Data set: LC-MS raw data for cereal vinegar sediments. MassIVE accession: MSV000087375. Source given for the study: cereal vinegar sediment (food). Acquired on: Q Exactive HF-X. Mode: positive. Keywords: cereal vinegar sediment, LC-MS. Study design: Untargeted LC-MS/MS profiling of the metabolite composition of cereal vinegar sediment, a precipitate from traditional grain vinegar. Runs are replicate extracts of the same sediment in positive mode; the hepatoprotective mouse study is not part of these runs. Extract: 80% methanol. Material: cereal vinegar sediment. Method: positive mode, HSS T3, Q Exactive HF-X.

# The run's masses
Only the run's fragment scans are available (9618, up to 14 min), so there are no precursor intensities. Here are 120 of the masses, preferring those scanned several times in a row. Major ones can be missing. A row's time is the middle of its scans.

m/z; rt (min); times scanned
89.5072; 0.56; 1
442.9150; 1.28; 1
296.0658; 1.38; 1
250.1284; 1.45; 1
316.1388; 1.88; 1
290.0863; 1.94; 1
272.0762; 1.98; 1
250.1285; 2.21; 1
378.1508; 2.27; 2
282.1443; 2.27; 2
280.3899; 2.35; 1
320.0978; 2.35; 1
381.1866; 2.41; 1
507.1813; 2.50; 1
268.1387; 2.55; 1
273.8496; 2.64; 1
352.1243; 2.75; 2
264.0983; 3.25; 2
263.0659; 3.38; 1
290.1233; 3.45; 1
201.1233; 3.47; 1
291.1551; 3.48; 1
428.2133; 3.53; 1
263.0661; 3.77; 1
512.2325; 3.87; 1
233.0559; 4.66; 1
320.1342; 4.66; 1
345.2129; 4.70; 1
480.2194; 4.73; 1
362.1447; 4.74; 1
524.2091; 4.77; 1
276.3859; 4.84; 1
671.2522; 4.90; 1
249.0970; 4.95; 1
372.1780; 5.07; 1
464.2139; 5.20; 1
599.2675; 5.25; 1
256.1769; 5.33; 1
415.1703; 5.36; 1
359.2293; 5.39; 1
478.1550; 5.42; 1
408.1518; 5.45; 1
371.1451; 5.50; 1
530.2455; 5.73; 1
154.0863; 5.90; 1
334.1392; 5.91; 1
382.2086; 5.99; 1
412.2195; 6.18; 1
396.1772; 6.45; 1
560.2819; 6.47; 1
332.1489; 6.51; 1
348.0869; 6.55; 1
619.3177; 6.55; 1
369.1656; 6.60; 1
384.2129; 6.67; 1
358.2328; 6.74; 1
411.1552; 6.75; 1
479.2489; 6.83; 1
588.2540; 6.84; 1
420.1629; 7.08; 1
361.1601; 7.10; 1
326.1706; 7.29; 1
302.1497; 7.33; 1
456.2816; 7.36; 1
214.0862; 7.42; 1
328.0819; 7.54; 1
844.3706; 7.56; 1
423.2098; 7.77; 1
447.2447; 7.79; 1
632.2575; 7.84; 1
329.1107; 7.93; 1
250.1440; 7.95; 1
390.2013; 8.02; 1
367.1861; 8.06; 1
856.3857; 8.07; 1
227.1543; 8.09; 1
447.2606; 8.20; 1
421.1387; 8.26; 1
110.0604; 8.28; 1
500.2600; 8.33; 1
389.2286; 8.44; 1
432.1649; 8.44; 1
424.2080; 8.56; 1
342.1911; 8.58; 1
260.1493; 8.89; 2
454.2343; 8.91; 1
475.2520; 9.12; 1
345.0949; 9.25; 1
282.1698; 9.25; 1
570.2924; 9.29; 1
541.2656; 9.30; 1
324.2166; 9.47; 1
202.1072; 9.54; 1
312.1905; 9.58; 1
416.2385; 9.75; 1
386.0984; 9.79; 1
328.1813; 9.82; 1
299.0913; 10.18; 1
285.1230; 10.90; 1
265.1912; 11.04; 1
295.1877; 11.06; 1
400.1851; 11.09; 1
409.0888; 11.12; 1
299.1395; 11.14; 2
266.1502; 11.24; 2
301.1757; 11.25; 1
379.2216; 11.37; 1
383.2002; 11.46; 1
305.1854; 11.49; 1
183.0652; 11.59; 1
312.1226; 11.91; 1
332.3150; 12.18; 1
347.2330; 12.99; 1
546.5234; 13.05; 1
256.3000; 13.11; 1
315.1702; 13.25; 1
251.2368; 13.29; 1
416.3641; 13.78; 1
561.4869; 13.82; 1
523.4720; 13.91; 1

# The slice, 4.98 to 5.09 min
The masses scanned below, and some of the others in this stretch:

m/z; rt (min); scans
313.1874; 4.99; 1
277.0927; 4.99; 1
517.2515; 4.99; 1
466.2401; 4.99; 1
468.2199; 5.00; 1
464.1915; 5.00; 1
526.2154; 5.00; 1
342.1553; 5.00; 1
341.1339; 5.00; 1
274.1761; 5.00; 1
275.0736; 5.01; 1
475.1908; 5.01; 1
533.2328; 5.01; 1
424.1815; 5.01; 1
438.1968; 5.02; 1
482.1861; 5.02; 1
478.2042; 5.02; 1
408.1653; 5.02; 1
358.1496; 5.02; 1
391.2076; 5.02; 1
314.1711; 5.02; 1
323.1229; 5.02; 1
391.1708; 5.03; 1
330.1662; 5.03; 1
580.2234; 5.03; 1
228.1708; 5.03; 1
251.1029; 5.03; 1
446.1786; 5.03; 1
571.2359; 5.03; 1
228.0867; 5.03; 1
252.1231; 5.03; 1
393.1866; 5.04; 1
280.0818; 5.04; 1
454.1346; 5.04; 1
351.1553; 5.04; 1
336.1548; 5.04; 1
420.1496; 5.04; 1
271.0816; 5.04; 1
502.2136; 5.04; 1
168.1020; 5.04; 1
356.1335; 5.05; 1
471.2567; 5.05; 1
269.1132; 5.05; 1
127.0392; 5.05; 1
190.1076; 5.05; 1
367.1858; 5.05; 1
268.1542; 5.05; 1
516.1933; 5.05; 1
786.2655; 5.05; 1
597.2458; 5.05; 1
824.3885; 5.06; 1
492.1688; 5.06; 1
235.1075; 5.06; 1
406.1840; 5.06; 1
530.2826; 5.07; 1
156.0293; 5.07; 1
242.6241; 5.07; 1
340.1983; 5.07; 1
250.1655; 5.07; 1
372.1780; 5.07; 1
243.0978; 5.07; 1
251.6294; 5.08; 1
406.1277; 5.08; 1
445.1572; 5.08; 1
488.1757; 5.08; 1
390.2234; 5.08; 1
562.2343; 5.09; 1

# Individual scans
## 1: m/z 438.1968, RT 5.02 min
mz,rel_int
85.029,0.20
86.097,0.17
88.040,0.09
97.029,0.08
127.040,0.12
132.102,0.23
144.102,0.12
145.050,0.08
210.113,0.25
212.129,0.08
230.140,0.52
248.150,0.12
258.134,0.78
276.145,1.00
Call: The ion is C18H32NO11+.
Annotated peaks: m/z 276.145 C12H22NO6+; m/z 258.134 C12H20NO5+; m/z 248.150 C11H22NO5+; m/z 230.140 C11H20NO4+; m/z 212.129 C11H18NO3+; m/z 210.113 C11H16NO3+; m/z 145.050 C6H9O4+; m/z 144.102 C7H14NO2+; m/z 132.102 C6H14NO2+; m/z 127.040 C6H7O3+; m/z 97.029 C5H5O2+; m/z 88.040 C3H6NO2+; m/z 86.097 C5H12N+; m/z 85.029 C4H5O2+
Candidates for C18H33NO12 [M+H-H2O]+, with the chance of each: 0.10 CC(C)CC(NCC1(O)OC(CO)C(OC2OC(CO)C(O)C(O)C2O)C1O)C(=O)O; 0.04 CC(C)CC(NCC1(O)OCC(O)C(OC2OC(CO)C(O)C(O)C2O)C1O)C(=O)O; 0.86 other

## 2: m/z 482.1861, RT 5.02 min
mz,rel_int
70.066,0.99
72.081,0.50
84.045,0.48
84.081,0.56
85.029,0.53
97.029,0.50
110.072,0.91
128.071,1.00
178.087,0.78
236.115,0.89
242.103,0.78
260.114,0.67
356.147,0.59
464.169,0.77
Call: Fragments with one fitting formula: 128.071 C6H10NO2+, 97.029 C5H5O2+, 85.029 C4H5O2+, 84.081 C5H10N+, 84.045 C4H6NO+, 72.081 C4H10N+, 70.066 C4H8N+. Possible markers: 84.081 (lysine or pipecolate immonium), 84.045 (glutamate or glutamine fragment), 70.066 (proline immonium).

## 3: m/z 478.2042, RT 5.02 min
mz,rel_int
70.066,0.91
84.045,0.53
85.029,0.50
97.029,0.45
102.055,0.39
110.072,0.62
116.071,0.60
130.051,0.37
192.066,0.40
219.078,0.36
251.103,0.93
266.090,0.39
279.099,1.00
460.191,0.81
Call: Fragments with one fitting formula: 130.051 C5H8NO3+, 116.071 C5H10NO2+, 110.072 C5H8N3+, 102.055 C4H8NO2+, 97.029 C5H5O2+, 85.029 C4H5O2+, 84.045 C4H6NO+, 70.066 C4H8N+. Possible markers: 110.072 (histidine immonium), 84.045 (glutamate or glutamine fragment), 70.066 (proline immonium).

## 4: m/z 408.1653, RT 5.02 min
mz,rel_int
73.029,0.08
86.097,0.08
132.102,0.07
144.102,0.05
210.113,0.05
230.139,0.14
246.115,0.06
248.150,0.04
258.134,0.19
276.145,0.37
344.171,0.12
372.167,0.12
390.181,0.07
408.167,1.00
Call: Best ion formula, uncertain: C20H26NO8+.
Annotated peaks: m/z 408.167 C20H26NO8+ precursor; m/z 276.145 C12H22NO6+; m/z 258.134 C12H20NO5+; m/z 230.139 C11H20NO4+; m/z 210.113 C11H16NO3+; m/z 144.102 C7H14NO2+; m/z 132.102 C6H14NO2+; m/z 86.097 C5H12N+; m/z 73.029 C3H5O2+

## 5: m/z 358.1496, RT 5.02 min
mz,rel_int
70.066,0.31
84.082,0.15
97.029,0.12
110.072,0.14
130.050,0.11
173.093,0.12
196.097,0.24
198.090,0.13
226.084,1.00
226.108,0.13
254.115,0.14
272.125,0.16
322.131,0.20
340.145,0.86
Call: Losses from the precursor: 2 H2O to 322.131, C5H8O4 to 226.108, C6H10O5 to 196.097. Fragments with one fitting formula: 173.093 C7H13N2O3+, 130.050 C5H8NO3+, 110.072 C5H8N3+, 97.029 C5H5O2+, 84.082 C5H10N+, 70.066 C4H8N+. Possible markers: 84.082 (lysine or pipecolate immonium), 70.066 (proline immonium).

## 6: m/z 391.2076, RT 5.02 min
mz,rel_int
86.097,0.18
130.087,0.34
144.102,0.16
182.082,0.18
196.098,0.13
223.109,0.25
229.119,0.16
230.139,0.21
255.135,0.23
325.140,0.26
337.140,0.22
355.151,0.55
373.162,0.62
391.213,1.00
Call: Fragments with one fitting formula: 144.102 C7H14NO2+, 130.087 C6H12NO2+, 86.097 C5H12N+. Possible markers: 86.097 (leucine or isoleucine immonium).

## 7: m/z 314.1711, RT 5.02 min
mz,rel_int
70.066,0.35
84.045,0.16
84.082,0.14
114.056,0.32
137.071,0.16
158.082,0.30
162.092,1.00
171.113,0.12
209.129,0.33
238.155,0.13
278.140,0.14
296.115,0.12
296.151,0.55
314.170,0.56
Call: Fragments with one fitting formula: 171.113 C8H15N2O2+, 158.082 C7H12NO3+, 137.071 C7H9N2O+, 114.056 C5H8NO2+, 84.082 C5H10N+, 84.045 C4H6NO+, 70.066 C4H8N+. Possible markers: 84.045 (glutamate or glutamine fragment), 70.066 (proline immonium).

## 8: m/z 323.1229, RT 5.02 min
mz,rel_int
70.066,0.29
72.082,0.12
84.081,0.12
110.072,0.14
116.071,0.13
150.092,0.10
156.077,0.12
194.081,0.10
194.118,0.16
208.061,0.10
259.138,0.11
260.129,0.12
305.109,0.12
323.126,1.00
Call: Best ion formula, uncertain: C15H19N2O6+. Another ion of the same compound would help confirm this.
Annotated peaks: m/z 323.126 C15H19N2O6+ precursor; m/z 208.061 C10H10NO4+; m/z 194.118 C11H16NO2+; m/z 194.081 C10H12NO3+; m/z 150.092 C9H12NO+; m/z 116.071 C5H10NO2+; m/z 84.081 C5H10N+; m/z 72.082 C4H10N+; m/z 70.066 C4H8N+

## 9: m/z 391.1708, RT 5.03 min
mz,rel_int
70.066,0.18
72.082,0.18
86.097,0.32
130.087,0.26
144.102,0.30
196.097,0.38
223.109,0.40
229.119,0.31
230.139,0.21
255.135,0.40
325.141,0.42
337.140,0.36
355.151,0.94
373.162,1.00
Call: Ion C16H27N2O9+, likely [M+H]+ of C16H26N2O9; structure open.
Annotated peaks: m/z 373.162 C16H25N2O8+; m/z 355.151 C16H23N2O7+; m/z 337.140 C16H21N2O6+; m/z 325.141 C15H21N2O6+; m/z 255.135 C12H19N2O4+; m/z 230.139 C11H20NO4+; m/z 229.119 C10H17N2O4+; m/z 223.109 C11H15N2O3+; m/z 196.097 C10H14NO3+; m/z 144.102 C7H14NO2+; m/z 130.087 C6H12NO2+; m/z 86.097 C5H12N+; m/z 72.082 C4H10N+; m/z 70.066 C4H8N+

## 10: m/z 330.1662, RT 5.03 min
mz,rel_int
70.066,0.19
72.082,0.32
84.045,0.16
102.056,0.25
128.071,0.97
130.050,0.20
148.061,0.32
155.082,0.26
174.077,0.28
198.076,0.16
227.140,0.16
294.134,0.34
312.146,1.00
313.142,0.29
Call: Losses from the precursor: NH3 to 313.142. Fragments with one fitting formula: 155.082 C7H11N2O2+, 130.050 C5H8NO3+, 128.071 C6H10NO2+, 102.056 C4H8NO2+, 84.045 C4H6NO+, 72.082 C4H10N+, 70.066 C4H8N+. Possible markers: 84.045 (glutamate or glutamine fragment), 70.066 (proline immonium).

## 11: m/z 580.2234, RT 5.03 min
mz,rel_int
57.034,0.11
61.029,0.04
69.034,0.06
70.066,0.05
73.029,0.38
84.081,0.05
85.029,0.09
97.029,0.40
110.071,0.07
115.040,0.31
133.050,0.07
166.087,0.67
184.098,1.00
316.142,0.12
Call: Best ion formula, uncertain: C24H38NO15+.
Annotated peaks: m/z 184.098 C9H14NO3+; m/z 166.087 C9H12NO2+; m/z 133.050 C5H9O4+; m/z 115.040 C5H7O3+; m/z 97.029 C5H5O2+; m/z 85.029 C4H5O2+; m/z 84.081 C5H10N+; m/z 73.029 C3H5O2+; m/z 70.066 C4H8N+; m/z 69.034 C4H5O+; m/z 61.029 C2H5O2+; m/z 57.034 C3H5O+

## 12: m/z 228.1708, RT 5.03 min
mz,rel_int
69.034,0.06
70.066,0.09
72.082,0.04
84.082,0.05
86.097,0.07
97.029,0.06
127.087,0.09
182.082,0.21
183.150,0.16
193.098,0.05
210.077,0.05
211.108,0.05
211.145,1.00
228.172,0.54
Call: Best ion formula, uncertain: C11H22N3O2+. This spectrum alone may not be enough to confirm it.
Annotated peaks: m/z 228.172 C11H22N3O2+ precursor; m/z 211.145 C11H19N2O2+; m/z 183.150 C10H19N2O+; m/z 127.087 C6H11N2O+; m/z 97.029 C5H5O2+; m/z 86.097 C5H12N+; m/z 84.082 C5H10N+; m/z 70.066 C4H8N+; m/z 69.034 C4H5O+
Candidates for C11H21N3O2 [M+H]+, with the chance of each: 0.13 3-(4-aminobutyl)-6-propan-2-ylpiperazine-2,5-dione, CC(C)C1NC(=O)C(CCCCN)NC1=O (in silico); 0.87 other

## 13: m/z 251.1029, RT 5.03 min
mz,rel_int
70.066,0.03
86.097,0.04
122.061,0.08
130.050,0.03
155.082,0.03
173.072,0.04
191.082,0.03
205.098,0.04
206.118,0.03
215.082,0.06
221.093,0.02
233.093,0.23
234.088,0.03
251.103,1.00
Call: The ion is C12H15N2O4+.
Annotated peaks: m/z 251.103 C12H15N2O4+ precursor; m/z 233.093 C12H13N2O3+; m/z 221.093 C11H13N2O3+; m/z 215.082 C12H11N2O2+; m/z 205.098 C11H13N2O2+; m/z 191.082 C10H11N2O2+; m/z 173.072 C10H9N2O+; m/z 155.082 C7H11N2O2+; m/z 130.050 C5H8NO3+; m/z 122.061 C7H8NO+; m/z 70.066 C4H8N+

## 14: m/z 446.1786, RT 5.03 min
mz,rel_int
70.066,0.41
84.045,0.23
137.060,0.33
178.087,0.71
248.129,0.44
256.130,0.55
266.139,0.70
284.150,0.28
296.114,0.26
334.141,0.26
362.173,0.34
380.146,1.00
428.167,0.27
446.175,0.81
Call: Fragments with one fitting formula: 84.045 C4H6NO+, 70.066 C4H8N+. Possible markers: 84.045 (glutamate or glutamine fragment), 70.066 (proline immonium). Ranked ion formulas (unconfirmed): C18H28N3O10+, score 0.19.

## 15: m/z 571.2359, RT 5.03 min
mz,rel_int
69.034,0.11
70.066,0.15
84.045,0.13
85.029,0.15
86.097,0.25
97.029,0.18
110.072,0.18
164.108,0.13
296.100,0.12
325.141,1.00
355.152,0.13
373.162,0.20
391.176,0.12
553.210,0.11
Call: Losses from the precursor: C6H12O6 to 391.176. Fragments with one fitting formula: 164.108 C10H14NO+, 110.072 C5H8N3+, 97.029 C5H5O2+, 86.097 C5H12N+, 85.029 C4H5O2+, 84.045 C4H6NO+, 70.066 C4H8N+, 69.034 C4H5O+. Possible markers: 110.072 (histidine immonium), 86.097 (leucine or isoleucine immonium), 70.066 (proline immonium).

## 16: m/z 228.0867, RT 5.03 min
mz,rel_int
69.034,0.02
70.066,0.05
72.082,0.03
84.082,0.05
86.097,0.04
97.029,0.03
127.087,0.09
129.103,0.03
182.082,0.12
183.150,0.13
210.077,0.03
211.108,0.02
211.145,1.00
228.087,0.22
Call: Best ion formula, uncertain: C10H14NO5+. A better scan would help confirm this. Some main peaks are unassigned, so the spectrum may be mixed.

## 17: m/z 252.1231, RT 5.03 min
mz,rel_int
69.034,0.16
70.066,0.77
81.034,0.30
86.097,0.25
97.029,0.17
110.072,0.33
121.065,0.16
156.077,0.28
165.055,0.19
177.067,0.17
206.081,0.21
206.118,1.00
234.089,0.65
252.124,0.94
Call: Ion C13H18NO4+, likely [M+H]+ of C13H17NO4; structure open.
Annotated peaks: m/z 252.124 C13H18NO4+ precursor; m/z 234.089 C13H14O4+•; m/z 206.118 C12H16NO2+; m/z 206.081 C11H12NO3+; m/z 165.055 C9H9O3+; m/z 121.065 C8H9O+; m/z 97.029 C5H5O2+; m/z 86.097 C5H12N+; m/z 81.034 C5H5O+; m/z 70.066 C4H8N+; m/z 69.034 C4H5O+

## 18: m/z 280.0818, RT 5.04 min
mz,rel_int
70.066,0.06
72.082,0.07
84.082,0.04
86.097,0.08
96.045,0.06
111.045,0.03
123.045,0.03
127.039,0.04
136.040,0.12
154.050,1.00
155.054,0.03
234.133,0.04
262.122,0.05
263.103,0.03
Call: Best ion formula, uncertain: C13H14NO6+.
Annotated peaks: m/z 154.050 C7H8NO3+; m/z 136.040 C7H6NO2+; m/z 127.039 C6H7O3+; m/z 96.045 C5H6NO+; m/z 84.082 C5H10N+; m/z 70.066 C4H8N+

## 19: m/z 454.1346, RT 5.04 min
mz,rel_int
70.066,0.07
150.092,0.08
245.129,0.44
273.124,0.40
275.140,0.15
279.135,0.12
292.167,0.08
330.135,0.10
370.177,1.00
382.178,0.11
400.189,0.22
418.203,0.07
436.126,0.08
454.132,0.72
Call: Fragments with one fitting formula: 70.066 C4H8N+.

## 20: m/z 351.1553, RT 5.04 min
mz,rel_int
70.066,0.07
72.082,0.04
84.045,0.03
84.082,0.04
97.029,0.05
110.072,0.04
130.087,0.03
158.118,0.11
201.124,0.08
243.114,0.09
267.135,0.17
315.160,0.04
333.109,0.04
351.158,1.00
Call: Fragments with one fitting formula: 158.118 C8H16NO2+, 130.087 C6H12NO2+, 110.072 C5H8N3+, 97.029 C5H5O2+, 84.082 C5H10N+, 84.045 C4H6NO+, 72.082 C4H10N+, 70.066 C4H8N+. Possible markers: 110.072 (histidine immonium), 84.082 (lysine or pipecolate immonium), 84.045 (glutamate or glutamine fragment). Ranked ion formulas (unconfirmed): C17H23N2O6+, score 0.50.

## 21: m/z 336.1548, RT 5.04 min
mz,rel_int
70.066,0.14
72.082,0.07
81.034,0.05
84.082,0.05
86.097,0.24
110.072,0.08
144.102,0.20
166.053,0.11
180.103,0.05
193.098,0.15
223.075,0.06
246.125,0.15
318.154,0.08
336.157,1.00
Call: Fragments with one fitting formula: 144.102 C7H14NO2+, 110.072 C5H8N3+, 86.097 C5H12N+, 84.082 C5H10N+, 81.034 C5H5O+, 72.082 C4H10N+, 70.066 C4H8N+. Possible markers: 110.072 (histidine immonium), 86.097 (leucine or isoleucine immonium), 84.082 (lysine or pipecolate immonium). Ranked ion formulas (unconfirmed): C16H22N3O5+, score 0.38.

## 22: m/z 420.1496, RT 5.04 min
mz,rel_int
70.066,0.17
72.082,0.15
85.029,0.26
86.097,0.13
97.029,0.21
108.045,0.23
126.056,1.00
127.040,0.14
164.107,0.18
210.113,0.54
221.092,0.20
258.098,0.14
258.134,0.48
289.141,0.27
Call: Losses from the precursor: C6H10O5 to 258.098. Fragments with one fitting formula: 164.107 C10H14NO+, 127.040 C6H7O3+, 126.056 C6H8NO2+, 108.045 C6H6NO+, 97.029 C5H5O2+, 86.097 C5H12N+, 85.029 C4H5O2+, 72.082 C4H10N+, 70.066 C4H8N+. Possible markers: 70.066 (proline immonium).

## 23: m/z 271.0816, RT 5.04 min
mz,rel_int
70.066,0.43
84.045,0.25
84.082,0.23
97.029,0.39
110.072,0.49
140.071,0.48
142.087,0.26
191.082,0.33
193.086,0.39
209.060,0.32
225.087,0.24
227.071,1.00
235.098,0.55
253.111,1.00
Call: Fragments with one fitting formula: 140.071 C7H10NO2+, 110.072 C5H8N3+, 97.029 C5H5O2+, 84.082 C5H10N+, 84.045 C4H6NO+, 70.066 C4H8N+. Possible markers: 110.072 (histidine immonium), 84.082 (lysine or pipecolate immonium), 84.045 (glutamate or glutamine fragment).

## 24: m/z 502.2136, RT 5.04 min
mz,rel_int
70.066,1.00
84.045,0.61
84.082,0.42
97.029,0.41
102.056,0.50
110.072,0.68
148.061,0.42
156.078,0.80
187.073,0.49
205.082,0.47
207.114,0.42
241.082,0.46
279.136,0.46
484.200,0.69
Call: Fragments with one fitting formula: 156.078 C6H10N3O2+, 110.072 C5H8N3+, 102.056 C4H8NO2+, 97.029 C5H5O2+, 84.082 C5H10N+, 84.045 C4H6NO+, 70.066 C4H8N+. Possible markers: 110.072 (histidine immonium), 84.082 (lysine or pipecolate immonium), 84.045 (glutamate or glutamine fragment).

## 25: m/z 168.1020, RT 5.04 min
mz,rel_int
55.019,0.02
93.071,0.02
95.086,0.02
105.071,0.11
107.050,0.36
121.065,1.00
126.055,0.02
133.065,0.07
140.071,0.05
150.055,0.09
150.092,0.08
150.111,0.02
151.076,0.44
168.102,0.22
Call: The ion is C9H14NO2+.
Annotated peaks: m/z 168.102 C9H14NO2+ precursor; m/z 151.076 C9H11O2+; m/z 150.092 C9H12NO+; m/z 140.071 C7H10NO2+; m/z 133.065 C9H9O+; m/z 121.065 C8H9O+; m/z 107.050 C7H7O+; m/z 105.071 C8H9+

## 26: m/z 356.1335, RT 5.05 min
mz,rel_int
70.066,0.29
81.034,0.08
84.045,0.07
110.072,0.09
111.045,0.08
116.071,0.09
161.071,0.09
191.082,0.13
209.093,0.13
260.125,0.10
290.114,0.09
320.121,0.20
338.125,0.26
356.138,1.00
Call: Best ion formula, uncertain: C16H22NO8+. May be an in-source fragment.
Annotated peaks: m/z 356.138 C16H22NO8+ precursor; m/z 338.125 C16H20NO7+; m/z 116.071 C5H10NO2+; m/z 111.045 C6H7O2+; m/z 84.045 C4H6NO+; m/z 81.034 C5H5O+; m/z 70.066 C4H8N+

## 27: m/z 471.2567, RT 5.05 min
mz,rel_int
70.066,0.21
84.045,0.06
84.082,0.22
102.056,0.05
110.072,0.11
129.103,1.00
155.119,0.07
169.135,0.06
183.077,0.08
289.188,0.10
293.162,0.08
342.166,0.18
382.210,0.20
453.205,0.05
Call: Best ion formula, uncertain: C20H35N6O7+. Another ion of the same compound would help confirm this.
Annotated peaks: m/z 382.210 C17H28N5O5+; m/z 342.166 C13H22N6O5+•; m/z 289.188 C12H25N4O4+; m/z 183.077 C8H11N2O3+; m/z 169.135 C9H17N2O+; m/z 155.119 C8H15N2O+; m/z 129.103 C6H13N2O+; m/z 110.072 C5H8N3+; m/z 102.056 C4H8NO2+; m/z 84.082 C5H10N+; m/z 84.045 C4H6NO+; m/z 70.066 C4H8N+

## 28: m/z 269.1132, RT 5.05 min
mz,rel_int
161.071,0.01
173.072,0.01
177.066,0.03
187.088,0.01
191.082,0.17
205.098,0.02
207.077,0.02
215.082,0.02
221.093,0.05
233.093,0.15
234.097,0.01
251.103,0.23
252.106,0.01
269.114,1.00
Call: The ion is C12H17N2O5+.
Annotated peaks: m/z 269.114 C12H17N2O5+ precursor; m/z 251.103 C12H15N2O4+; m/z 233.093 C12H13N2O3+; m/z 221.093 C11H13N2O3+; m/z 215.082 C12H11N2O2+; m/z 207.077 C10H11N2O3+; m/z 205.098 C11H13N2O2+; m/z 191.082 C10H11N2O2+; m/z 177.066 C9H9N2O2+

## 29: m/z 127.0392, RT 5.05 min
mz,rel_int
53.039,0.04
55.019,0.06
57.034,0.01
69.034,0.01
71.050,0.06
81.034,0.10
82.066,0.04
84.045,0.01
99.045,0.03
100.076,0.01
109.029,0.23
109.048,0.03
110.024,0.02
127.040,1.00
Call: The ion is C6H7O3+.
Annotated peaks: m/z 127.040 C6H7O3+ precursor; m/z 109.029 C6H5O2+; m/z 99.045 C5H7O2+; m/z 81.034 C5H5O+; m/z 71.050 C4H7O+; m/z 69.034 C4H5O+; m/z 57.034 C3H5O+; m/z 55.019 C3H3O+; m/z 53.039 C4H5+

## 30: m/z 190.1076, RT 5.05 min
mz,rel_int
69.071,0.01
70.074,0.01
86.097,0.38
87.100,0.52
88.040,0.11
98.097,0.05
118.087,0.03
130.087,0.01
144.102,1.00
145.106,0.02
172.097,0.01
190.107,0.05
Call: The ion is C8H16NO4+. Class: Carboxylic acids and derivatives.
Annotated peaks: m/z 190.107 C8H16NO4+ precursor; m/z 144.102 C7H14NO2+; m/z 98.097 C6H12N+; m/z 88.040 C3H6NO2+; m/z 86.097 C5H12N+

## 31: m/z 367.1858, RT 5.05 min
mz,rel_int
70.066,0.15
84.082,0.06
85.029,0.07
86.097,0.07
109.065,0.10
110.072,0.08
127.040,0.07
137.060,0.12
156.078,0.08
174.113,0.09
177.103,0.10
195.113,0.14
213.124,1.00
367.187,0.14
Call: Fragments with one fitting formula: 174.113 C8H16NO3+, 156.078 C6H10N3O2+, 127.040 C6H7O3+, 110.072 C5H8N3+, 109.065 C7H9O+, 86.097 C5H12N+, 85.029 C4H5O2+, 84.082 C5H10N+, 70.066 C4H8N+. Possible markers: 70.066 (proline immonium). Ranked ion formulas (unconfirmed): C18H27N2O6+, score 0.41.

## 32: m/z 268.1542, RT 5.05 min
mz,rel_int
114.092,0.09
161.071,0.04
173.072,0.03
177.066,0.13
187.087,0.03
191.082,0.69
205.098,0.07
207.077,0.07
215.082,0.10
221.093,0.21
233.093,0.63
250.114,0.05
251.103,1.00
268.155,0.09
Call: Best ion formula, uncertain: C14H22NO4+. A better scan would help confirm this. Some main peaks are unassigned, so the spectrum may be mixed.

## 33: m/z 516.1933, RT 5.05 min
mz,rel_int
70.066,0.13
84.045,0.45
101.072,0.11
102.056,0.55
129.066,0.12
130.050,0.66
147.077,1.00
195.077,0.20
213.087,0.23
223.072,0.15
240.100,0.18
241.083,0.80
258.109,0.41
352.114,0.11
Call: Fragments with one fitting formula: 147.077 C5H11N2O3+, 130.050 C5H8NO3+, 129.066 C5H9N2O2+, 102.056 C4H8NO2+, 101.072 C4H9N2O+, 84.045 C4H6NO+, 70.066 C4H8N+. Possible markers: 84.045 (glutamate or glutamine fragment).

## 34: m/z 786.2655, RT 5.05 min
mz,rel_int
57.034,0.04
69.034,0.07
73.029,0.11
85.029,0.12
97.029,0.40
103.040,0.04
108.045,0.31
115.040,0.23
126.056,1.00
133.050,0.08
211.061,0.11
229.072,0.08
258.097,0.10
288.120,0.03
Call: Fragments with one fitting formula: 133.050 C5H9O4+, 126.056 C6H8NO2+, 115.040 C5H7O3+, 108.045 C6H6NO+, 97.029 C5H5O2+, 85.029 C4H5O2+, 73.029 C3H5O2+, 69.034 C4H5O+.

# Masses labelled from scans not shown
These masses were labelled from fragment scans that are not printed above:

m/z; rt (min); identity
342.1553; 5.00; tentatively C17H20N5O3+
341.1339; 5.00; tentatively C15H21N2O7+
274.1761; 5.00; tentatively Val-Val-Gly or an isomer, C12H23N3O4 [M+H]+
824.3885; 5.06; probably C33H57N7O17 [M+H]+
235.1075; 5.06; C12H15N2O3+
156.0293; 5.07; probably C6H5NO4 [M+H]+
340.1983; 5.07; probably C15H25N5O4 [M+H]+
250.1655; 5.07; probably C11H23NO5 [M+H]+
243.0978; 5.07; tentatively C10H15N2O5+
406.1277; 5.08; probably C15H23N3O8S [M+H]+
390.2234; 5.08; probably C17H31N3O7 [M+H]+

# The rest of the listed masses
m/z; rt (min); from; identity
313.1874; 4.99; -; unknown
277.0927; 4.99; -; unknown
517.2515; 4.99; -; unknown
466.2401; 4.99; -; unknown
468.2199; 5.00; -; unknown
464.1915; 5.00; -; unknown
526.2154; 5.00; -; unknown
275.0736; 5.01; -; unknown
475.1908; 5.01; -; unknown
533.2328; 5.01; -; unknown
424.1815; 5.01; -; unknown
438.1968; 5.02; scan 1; C18H32NO11+
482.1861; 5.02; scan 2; unknown
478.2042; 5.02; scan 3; unknown
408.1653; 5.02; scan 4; tentatively C20H26NO8+
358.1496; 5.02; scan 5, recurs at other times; unknown (perhaps background, or a peak's tail)
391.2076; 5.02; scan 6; unknown
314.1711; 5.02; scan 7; unknown
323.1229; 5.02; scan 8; tentatively C15H19N2O6+
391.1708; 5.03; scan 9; probably C16H26N2O9 [M+H]+
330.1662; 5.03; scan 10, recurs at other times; unknown (perhaps background, or a peak's tail)
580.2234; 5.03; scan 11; tentatively C24H38NO15+
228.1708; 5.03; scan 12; tentatively C11H22N3O2+
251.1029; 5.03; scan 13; C12H15N2O4+
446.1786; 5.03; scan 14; unknown
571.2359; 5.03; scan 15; unknown
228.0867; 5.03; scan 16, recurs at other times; tentatively C10H14NO5+ (the spectrum may be mixed) (perhaps background, or a peak's tail)
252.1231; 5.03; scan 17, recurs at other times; probably C13H17NO4 [M+H]+ (perhaps background, or a peak's tail)
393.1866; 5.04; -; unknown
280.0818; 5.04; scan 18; tentatively C13H14NO6+
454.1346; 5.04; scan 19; unknown
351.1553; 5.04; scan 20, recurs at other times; unknown (perhaps background, or a peak's tail)
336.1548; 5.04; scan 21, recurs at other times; unknown (perhaps background, or a peak's tail)
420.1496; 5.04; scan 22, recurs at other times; unknown (perhaps background, or a peak's tail)
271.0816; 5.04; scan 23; unknown
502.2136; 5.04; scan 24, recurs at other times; unknown (perhaps background, or a peak's tail)
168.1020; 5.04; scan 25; C9H14NO2+
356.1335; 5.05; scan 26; tentatively C16H22NO8+
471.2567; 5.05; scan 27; tentatively C20H35N6O7+
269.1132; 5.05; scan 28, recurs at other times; C12H17N2O5+ (perhaps background, or a peak's tail)
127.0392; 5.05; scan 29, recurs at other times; C6H7O3+ (perhaps background, or a peak's tail)
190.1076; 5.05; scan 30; C8H16NO4+
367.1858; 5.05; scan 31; unknown
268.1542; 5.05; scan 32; tentatively C14H22NO4+ (the spectrum may be mixed)
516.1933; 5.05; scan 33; unknown
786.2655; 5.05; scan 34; unknown
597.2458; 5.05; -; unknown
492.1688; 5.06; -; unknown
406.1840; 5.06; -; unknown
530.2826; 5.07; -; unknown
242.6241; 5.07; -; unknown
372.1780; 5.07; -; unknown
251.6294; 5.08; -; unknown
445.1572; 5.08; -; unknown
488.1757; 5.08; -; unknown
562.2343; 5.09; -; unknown